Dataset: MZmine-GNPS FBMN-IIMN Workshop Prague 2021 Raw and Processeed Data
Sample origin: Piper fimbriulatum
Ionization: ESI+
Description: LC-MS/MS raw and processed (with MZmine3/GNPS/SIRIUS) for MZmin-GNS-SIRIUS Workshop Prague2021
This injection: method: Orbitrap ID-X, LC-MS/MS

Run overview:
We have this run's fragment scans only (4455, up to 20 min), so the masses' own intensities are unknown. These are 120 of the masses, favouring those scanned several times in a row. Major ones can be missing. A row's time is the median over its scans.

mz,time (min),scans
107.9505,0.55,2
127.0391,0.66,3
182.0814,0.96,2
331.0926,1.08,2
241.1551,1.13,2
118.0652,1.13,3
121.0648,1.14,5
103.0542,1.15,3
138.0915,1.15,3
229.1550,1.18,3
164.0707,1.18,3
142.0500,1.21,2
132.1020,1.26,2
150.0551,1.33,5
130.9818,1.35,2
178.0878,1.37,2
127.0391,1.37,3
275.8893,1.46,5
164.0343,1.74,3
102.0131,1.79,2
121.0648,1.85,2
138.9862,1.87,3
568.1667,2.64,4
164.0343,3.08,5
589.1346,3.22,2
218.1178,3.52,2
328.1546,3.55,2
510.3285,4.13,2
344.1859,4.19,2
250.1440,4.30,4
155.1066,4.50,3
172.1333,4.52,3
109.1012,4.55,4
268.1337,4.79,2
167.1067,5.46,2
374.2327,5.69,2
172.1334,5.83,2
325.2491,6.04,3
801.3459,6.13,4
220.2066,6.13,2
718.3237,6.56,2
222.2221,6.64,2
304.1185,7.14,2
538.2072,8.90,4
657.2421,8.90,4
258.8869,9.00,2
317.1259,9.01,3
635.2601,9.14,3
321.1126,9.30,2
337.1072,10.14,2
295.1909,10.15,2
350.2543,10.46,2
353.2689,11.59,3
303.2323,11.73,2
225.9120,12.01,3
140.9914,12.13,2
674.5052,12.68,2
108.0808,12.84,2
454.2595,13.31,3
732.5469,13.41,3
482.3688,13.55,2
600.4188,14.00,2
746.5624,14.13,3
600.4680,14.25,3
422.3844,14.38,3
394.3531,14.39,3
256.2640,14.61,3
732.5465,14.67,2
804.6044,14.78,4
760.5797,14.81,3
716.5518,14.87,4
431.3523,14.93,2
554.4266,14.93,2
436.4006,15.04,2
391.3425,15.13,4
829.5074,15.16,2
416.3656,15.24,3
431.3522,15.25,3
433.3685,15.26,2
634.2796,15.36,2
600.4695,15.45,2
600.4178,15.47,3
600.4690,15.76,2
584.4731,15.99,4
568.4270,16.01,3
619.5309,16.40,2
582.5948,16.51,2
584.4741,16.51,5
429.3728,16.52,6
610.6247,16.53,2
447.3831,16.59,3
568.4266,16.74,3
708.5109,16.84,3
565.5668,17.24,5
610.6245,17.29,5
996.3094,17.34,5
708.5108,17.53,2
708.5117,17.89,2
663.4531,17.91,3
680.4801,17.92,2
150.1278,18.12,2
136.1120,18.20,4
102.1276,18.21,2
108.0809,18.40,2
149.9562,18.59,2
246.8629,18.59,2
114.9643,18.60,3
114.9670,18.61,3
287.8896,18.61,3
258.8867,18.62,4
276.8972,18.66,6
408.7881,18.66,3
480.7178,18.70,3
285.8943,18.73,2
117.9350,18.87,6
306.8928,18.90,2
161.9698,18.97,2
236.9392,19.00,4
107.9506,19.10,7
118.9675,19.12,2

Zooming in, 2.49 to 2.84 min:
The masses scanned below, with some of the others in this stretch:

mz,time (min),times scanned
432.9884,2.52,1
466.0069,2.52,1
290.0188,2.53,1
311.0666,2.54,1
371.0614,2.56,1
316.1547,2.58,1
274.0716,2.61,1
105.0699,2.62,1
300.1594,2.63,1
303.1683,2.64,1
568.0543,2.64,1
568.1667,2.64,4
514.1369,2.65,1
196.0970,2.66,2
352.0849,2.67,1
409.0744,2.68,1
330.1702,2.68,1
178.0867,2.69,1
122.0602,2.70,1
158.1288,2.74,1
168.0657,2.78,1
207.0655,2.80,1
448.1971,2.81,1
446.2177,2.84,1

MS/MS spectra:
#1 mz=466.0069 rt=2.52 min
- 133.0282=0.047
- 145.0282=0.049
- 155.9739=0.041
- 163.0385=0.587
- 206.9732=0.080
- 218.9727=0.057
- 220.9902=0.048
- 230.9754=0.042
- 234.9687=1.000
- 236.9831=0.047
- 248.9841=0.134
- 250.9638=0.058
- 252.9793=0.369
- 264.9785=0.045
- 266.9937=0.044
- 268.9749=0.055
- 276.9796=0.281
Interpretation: Likely inorganic or metal-containing ion. Estimated probability 0.80.

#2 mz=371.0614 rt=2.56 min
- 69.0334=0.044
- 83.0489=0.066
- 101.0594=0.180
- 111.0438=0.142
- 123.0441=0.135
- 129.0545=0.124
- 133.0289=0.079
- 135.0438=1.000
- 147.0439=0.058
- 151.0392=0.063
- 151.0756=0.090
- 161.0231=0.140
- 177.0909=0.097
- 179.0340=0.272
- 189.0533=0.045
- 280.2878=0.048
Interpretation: Composition C15H15O11+; not identified further. Estimated probability 0.99.
Fragment ions:
  69.0334 C4H5O+
  83.0489 C5H7O+
  101.0594 C5H9O2+
  111.0438 C6H7O2+
  123.0441 C7H7O2+
  129.0545 C6H9O3+
  133.0289 C8H5O2+
  135.0438 C8H7O2+
  147.0439 C9H7O2+
  151.0392 C8H7O3+
  151.0756 C9H11O2+
  161.0231 C9H5O3+
  177.0909 C11H13O2+
  179.0340 C9H7O4+
  189.0533 C11H9O3+

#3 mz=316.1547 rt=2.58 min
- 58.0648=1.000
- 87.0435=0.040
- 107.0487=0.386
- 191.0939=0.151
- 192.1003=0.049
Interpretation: Composition C18H22NO4+; not identified further. Estimated probability 1.00.
Fragment ions:
  58.0648 C3H8N+
  87.0435 C4H7O2+
  107.0487 C7H7O+
  191.0939 C11H13NO2+•

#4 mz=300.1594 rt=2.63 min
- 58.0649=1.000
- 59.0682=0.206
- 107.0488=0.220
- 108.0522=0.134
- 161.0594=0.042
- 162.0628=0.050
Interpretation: Tentatively C[N+]1(C)CCc2cc(O)c(O)cc2C1Cc1ccc(O)cc1 or a related isomer (C18H22NO3, [M]+). Estimated probability 0.52. Likely class: Isoquinolines and derivatives.
Fragment ions:
  58.0649 C3H8N+
  107.0488 C7H7O+
  161.0594 C10H9O2+
Candidates for C18H22NO3 [M]+, with the chance of each:
  C[N+]1(C)CCc2cc(O)c(O)cc2C1Cc1ccc(O)cc1 0.42
  none of these 0.58

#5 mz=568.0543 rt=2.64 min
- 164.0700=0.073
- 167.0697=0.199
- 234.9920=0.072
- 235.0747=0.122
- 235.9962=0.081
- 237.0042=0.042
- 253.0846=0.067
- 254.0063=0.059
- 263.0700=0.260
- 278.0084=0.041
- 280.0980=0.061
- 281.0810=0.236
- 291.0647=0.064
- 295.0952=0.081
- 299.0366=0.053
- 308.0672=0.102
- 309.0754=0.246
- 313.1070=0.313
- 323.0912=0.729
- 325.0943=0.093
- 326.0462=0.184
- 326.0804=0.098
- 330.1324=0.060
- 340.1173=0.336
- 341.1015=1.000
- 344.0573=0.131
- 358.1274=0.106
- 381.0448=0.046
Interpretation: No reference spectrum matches. Candidate ion formulas, none certain: C26H21Cl2NNaO8+, score 0.10.

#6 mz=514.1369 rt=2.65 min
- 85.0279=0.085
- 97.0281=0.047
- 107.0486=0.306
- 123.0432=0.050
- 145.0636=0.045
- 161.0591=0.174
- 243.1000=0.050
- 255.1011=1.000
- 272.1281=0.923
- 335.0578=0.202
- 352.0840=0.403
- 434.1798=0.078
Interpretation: Likely formula C22H27NO11S ([M+H]+, ion C22H28NO11S+). Estimated probability 0.94.
Fragment ions:
  85.0279 C4H5O2+
  97.0281 C5H5O2+
  107.0486 C7H7O+
  123.0432 C7H7O2+
  145.0636 C10H9O+
  161.0591 C10H9O2+
  243.1000 C15H15O3+
  255.1011 C16H15O3+
  272.1281 C16H18NO3+
  335.0578 C16H15O6S+
  352.0840 C16H18NO6S+
  434.1798 C22H28NO8+

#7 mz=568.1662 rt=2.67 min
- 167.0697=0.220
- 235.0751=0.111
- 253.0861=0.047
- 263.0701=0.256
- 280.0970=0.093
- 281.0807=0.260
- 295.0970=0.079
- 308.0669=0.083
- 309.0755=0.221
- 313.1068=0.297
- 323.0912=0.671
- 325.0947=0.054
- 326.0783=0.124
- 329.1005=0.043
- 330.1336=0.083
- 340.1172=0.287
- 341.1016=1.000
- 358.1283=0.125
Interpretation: The ion is best explained as C25H30NO14+.
Fragment ions:
  167.0697 C9H11O3+
  235.0751 C16H11O2+
  253.0861 C16H13O3+
  263.0701 C17H11O3+
  280.0970 C17H14NO3+
  281.0807 C17H13O4+
  309.0755 C18H13O5+
  313.1068 C18H17O5+
  323.0912 C19H15O5+
  326.0783 C18H14O6+•
  329.1005 C18H17O6+
  330.1336 C18H20NO5+
  340.1172 C19H18NO5+
  341.1016 C19H17O6+
  358.1283 C19H20NO6+

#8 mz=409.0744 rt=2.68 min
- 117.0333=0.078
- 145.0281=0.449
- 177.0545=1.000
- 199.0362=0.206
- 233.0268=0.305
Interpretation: Tentatively O-Feruloylgalactaric acid, COc1cc(C=CC(=O)OC(C(=O)O)C(O)C(O)C(O)C(=O)O)ccc1O (C16H18O11, [M+Na]+). Estimated probability 0.70.
Fragment ions:
  117.0333 C8H5O+
  145.0281 C9H5O2+
  177.0545 C10H9O3+
  199.0362 C10H8NaO3+
  233.0268 C6H10NaO8+
Candidates for C16H18O11 [M+Na]+, with the chance of each:
  O-Feruloylgalactaric acid, COc1cc(C=CC(=O)OC(C(=O)O)C(O)C(O)C(O)C(=O)O)ccc1O 0.70
  none of these 0.30

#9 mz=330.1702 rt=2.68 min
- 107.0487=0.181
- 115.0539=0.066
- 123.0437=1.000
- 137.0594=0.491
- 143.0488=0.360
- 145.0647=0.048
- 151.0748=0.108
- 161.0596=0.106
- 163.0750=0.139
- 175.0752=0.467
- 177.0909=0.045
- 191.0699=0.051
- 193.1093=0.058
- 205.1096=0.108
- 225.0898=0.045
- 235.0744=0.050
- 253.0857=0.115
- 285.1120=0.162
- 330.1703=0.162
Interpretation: Likely formula C19H24NO4 ([M]+, ion C19H24NO4+). Estimated probability 0.90.
Fragment ions:
  107.0487 C7H7O+
  115.0539 C9H7+
  123.0437 C7H7O2+
  137.0594 C8H9O2+
  143.0488 C10H7O+
  145.0647 C10H9O+
  151.0748 C9H11O2+
  161.0596 C10H9O2+
  163.0750 C10H11O2+
  175.0752 C11H11O2+
  177.0909 C11H13O2+
  191.0699 C11H11O3+
  205.1096 C12H15NO2+•
  225.0898 C15H13O2+
  235.0744 C16H11O2+
  253.0857 C16H13O3+
  285.1120 C17H17O4+
  330.1703 C19H24NO4+ precursor
Candidates for C19H24NO4 [M]+, with the chance of each:
  COc1cc2c(cc1O)C(Cc1ccc(O)c(O)c1)[N+](C)(C)CC2 0.15
  COc1cc2c(cc1O)CC[N+](C)(C)C2Cc1ccc(O)c(O)c1 (in silico) 0.14
  none of these 0.71

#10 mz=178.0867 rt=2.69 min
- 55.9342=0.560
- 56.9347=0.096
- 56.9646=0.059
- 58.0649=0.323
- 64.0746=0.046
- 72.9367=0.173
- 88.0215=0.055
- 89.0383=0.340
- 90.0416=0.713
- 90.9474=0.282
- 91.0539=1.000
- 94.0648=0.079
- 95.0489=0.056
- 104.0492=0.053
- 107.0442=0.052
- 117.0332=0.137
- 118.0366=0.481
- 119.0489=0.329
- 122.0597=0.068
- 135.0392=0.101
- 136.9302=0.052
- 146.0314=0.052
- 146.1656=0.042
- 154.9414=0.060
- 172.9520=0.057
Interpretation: Composition C10H12NO2+; not identified further. This scan alone may not settle the call. Some main peaks are unassigned, so the spectrum may be mixed.

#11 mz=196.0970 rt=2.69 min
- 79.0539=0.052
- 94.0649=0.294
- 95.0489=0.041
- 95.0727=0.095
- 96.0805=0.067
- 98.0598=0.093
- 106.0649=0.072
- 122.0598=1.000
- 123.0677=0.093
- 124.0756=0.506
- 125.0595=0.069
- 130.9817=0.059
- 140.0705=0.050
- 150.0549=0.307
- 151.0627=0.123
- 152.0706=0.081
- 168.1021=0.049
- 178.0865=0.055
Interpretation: Composition C10H14NO3+; not identified further. Estimated probability 0.99.
Fragment ions:
  79.0539 C6H7+
  94.0649 C6H8N+
  95.0489 C6H7O+
  96.0805 C6H10N+
  98.0598 C5H8NO+
  106.0649 C7H8N+
  122.0598 C7H8NO+
  124.0756 C7H10NO+
  125.0595 C7H9O2+
  140.0705 C7H10NO2+
  150.0549 C8H8NO2+
  151.0627 C8H9NO2+•
  152.0706 C8H10NO2+
  168.1021 C9H14NO2+
  178.0865 C10H12NO2+
Candidates for C10H13NO3 [M+H]+, with the chance of each:
  1-ethoxy-6-methyl-1,3-dihydrofuro[3,4-c]pyridin-7-ol, CCOC1OCc2cnc(C)c(O)c21 0.10
  none of these 0.90

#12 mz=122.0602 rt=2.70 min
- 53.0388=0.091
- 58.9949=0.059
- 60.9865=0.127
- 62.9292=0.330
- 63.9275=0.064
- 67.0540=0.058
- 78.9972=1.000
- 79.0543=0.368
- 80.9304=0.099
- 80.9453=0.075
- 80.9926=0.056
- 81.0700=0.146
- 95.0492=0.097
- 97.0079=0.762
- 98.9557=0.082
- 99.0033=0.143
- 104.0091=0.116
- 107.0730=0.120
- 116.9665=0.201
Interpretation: Ion formula probably C7H8NO+.

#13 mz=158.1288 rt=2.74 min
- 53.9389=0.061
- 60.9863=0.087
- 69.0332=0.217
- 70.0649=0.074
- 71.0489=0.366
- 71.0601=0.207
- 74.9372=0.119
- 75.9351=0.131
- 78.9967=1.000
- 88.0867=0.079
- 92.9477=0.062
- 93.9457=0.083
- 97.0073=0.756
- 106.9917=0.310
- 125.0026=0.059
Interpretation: Ion formula probably C7H16N3O+. The call may need more than this one scan. Some main peaks are unassigned, so the spectrum may be mixed.

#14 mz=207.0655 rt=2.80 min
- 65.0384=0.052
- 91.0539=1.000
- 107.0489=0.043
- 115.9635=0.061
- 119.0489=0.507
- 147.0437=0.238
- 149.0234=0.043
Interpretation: Composition C11H11O4+; not identified further. Estimated probability 1.00. Likely class: Cinnamic acids and derivatives.
Fragment ions:
  65.0384 C5H5+
  91.0539 C7H7+
  107.0489 C7H7O+
  119.0489 C8H7O+
  147.0437 C9H7O2+
  149.0234 C8H5O3+

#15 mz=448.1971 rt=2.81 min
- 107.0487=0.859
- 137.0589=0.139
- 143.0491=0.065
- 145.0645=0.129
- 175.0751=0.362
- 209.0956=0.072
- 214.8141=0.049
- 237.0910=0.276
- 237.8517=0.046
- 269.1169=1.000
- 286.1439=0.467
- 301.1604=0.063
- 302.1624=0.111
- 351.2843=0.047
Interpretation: Tentatively COc1cc2c(cc1O)C(Cc1ccc(OC3OC(CO)C(O)C(O)C3O)cc1)NCC2 or a related isomer (C23H29NO8, [M+H]+). Estimated probability 0.53. Likely class: Isoquinolines and derivatives.
Fragment ions:
  107.0487 C7H7O+
  137.0589 C8H9O2+
  143.0491 C10H7O+
  145.0645 C10H9O+
  175.0751 C11H11O2+
  209.0956 C15H13O+
  237.0910 C16H13O2+
  269.1169 C17H17O3+
  286.1439 C17H20NO3+

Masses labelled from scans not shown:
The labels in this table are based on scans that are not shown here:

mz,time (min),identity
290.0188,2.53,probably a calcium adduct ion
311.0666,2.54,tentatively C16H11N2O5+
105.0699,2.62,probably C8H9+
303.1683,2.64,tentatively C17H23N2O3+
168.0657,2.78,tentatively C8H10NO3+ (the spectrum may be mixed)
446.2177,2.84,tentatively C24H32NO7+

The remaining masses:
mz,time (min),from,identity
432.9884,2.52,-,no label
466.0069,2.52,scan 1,probably an inorganic or metal-containing ion
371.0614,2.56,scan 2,C15H15O11+
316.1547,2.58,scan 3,C18H22NO4+
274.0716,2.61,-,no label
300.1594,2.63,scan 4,"tentatively C[N+]1(C)CCc2cc(O)c(O)cc2C1Cc1ccc(O)cc1 or an isomer, C18H22NO3 [M]+"
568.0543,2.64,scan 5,no label
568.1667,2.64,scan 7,C25H30NO14+
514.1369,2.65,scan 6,probably C22H27NO11S [M+H]+
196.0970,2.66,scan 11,C10H14NO3+
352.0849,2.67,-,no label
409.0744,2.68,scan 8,"tentatively O-Feruloylgalactaric acid, C16H18O11 [M+Na]+"
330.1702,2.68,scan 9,probably C19H24NO4 [M]+
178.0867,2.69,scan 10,probably C10H12NO2+ (the spectrum may be mixed)
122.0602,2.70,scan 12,tentatively C7H8NO+
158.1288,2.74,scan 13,tentatively C7H16N3O+ (the spectrum may be mixed)
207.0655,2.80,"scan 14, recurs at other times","C11H11O4+ (perhaps background, or a peak's tail)"
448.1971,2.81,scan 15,"tentatively COc1cc2c(cc1O)C(Cc1ccc(OC3OC(CO)C(O)C(O)C3O)cc1)NCC2 or an isomer, C23H29NO8 [M+H]+"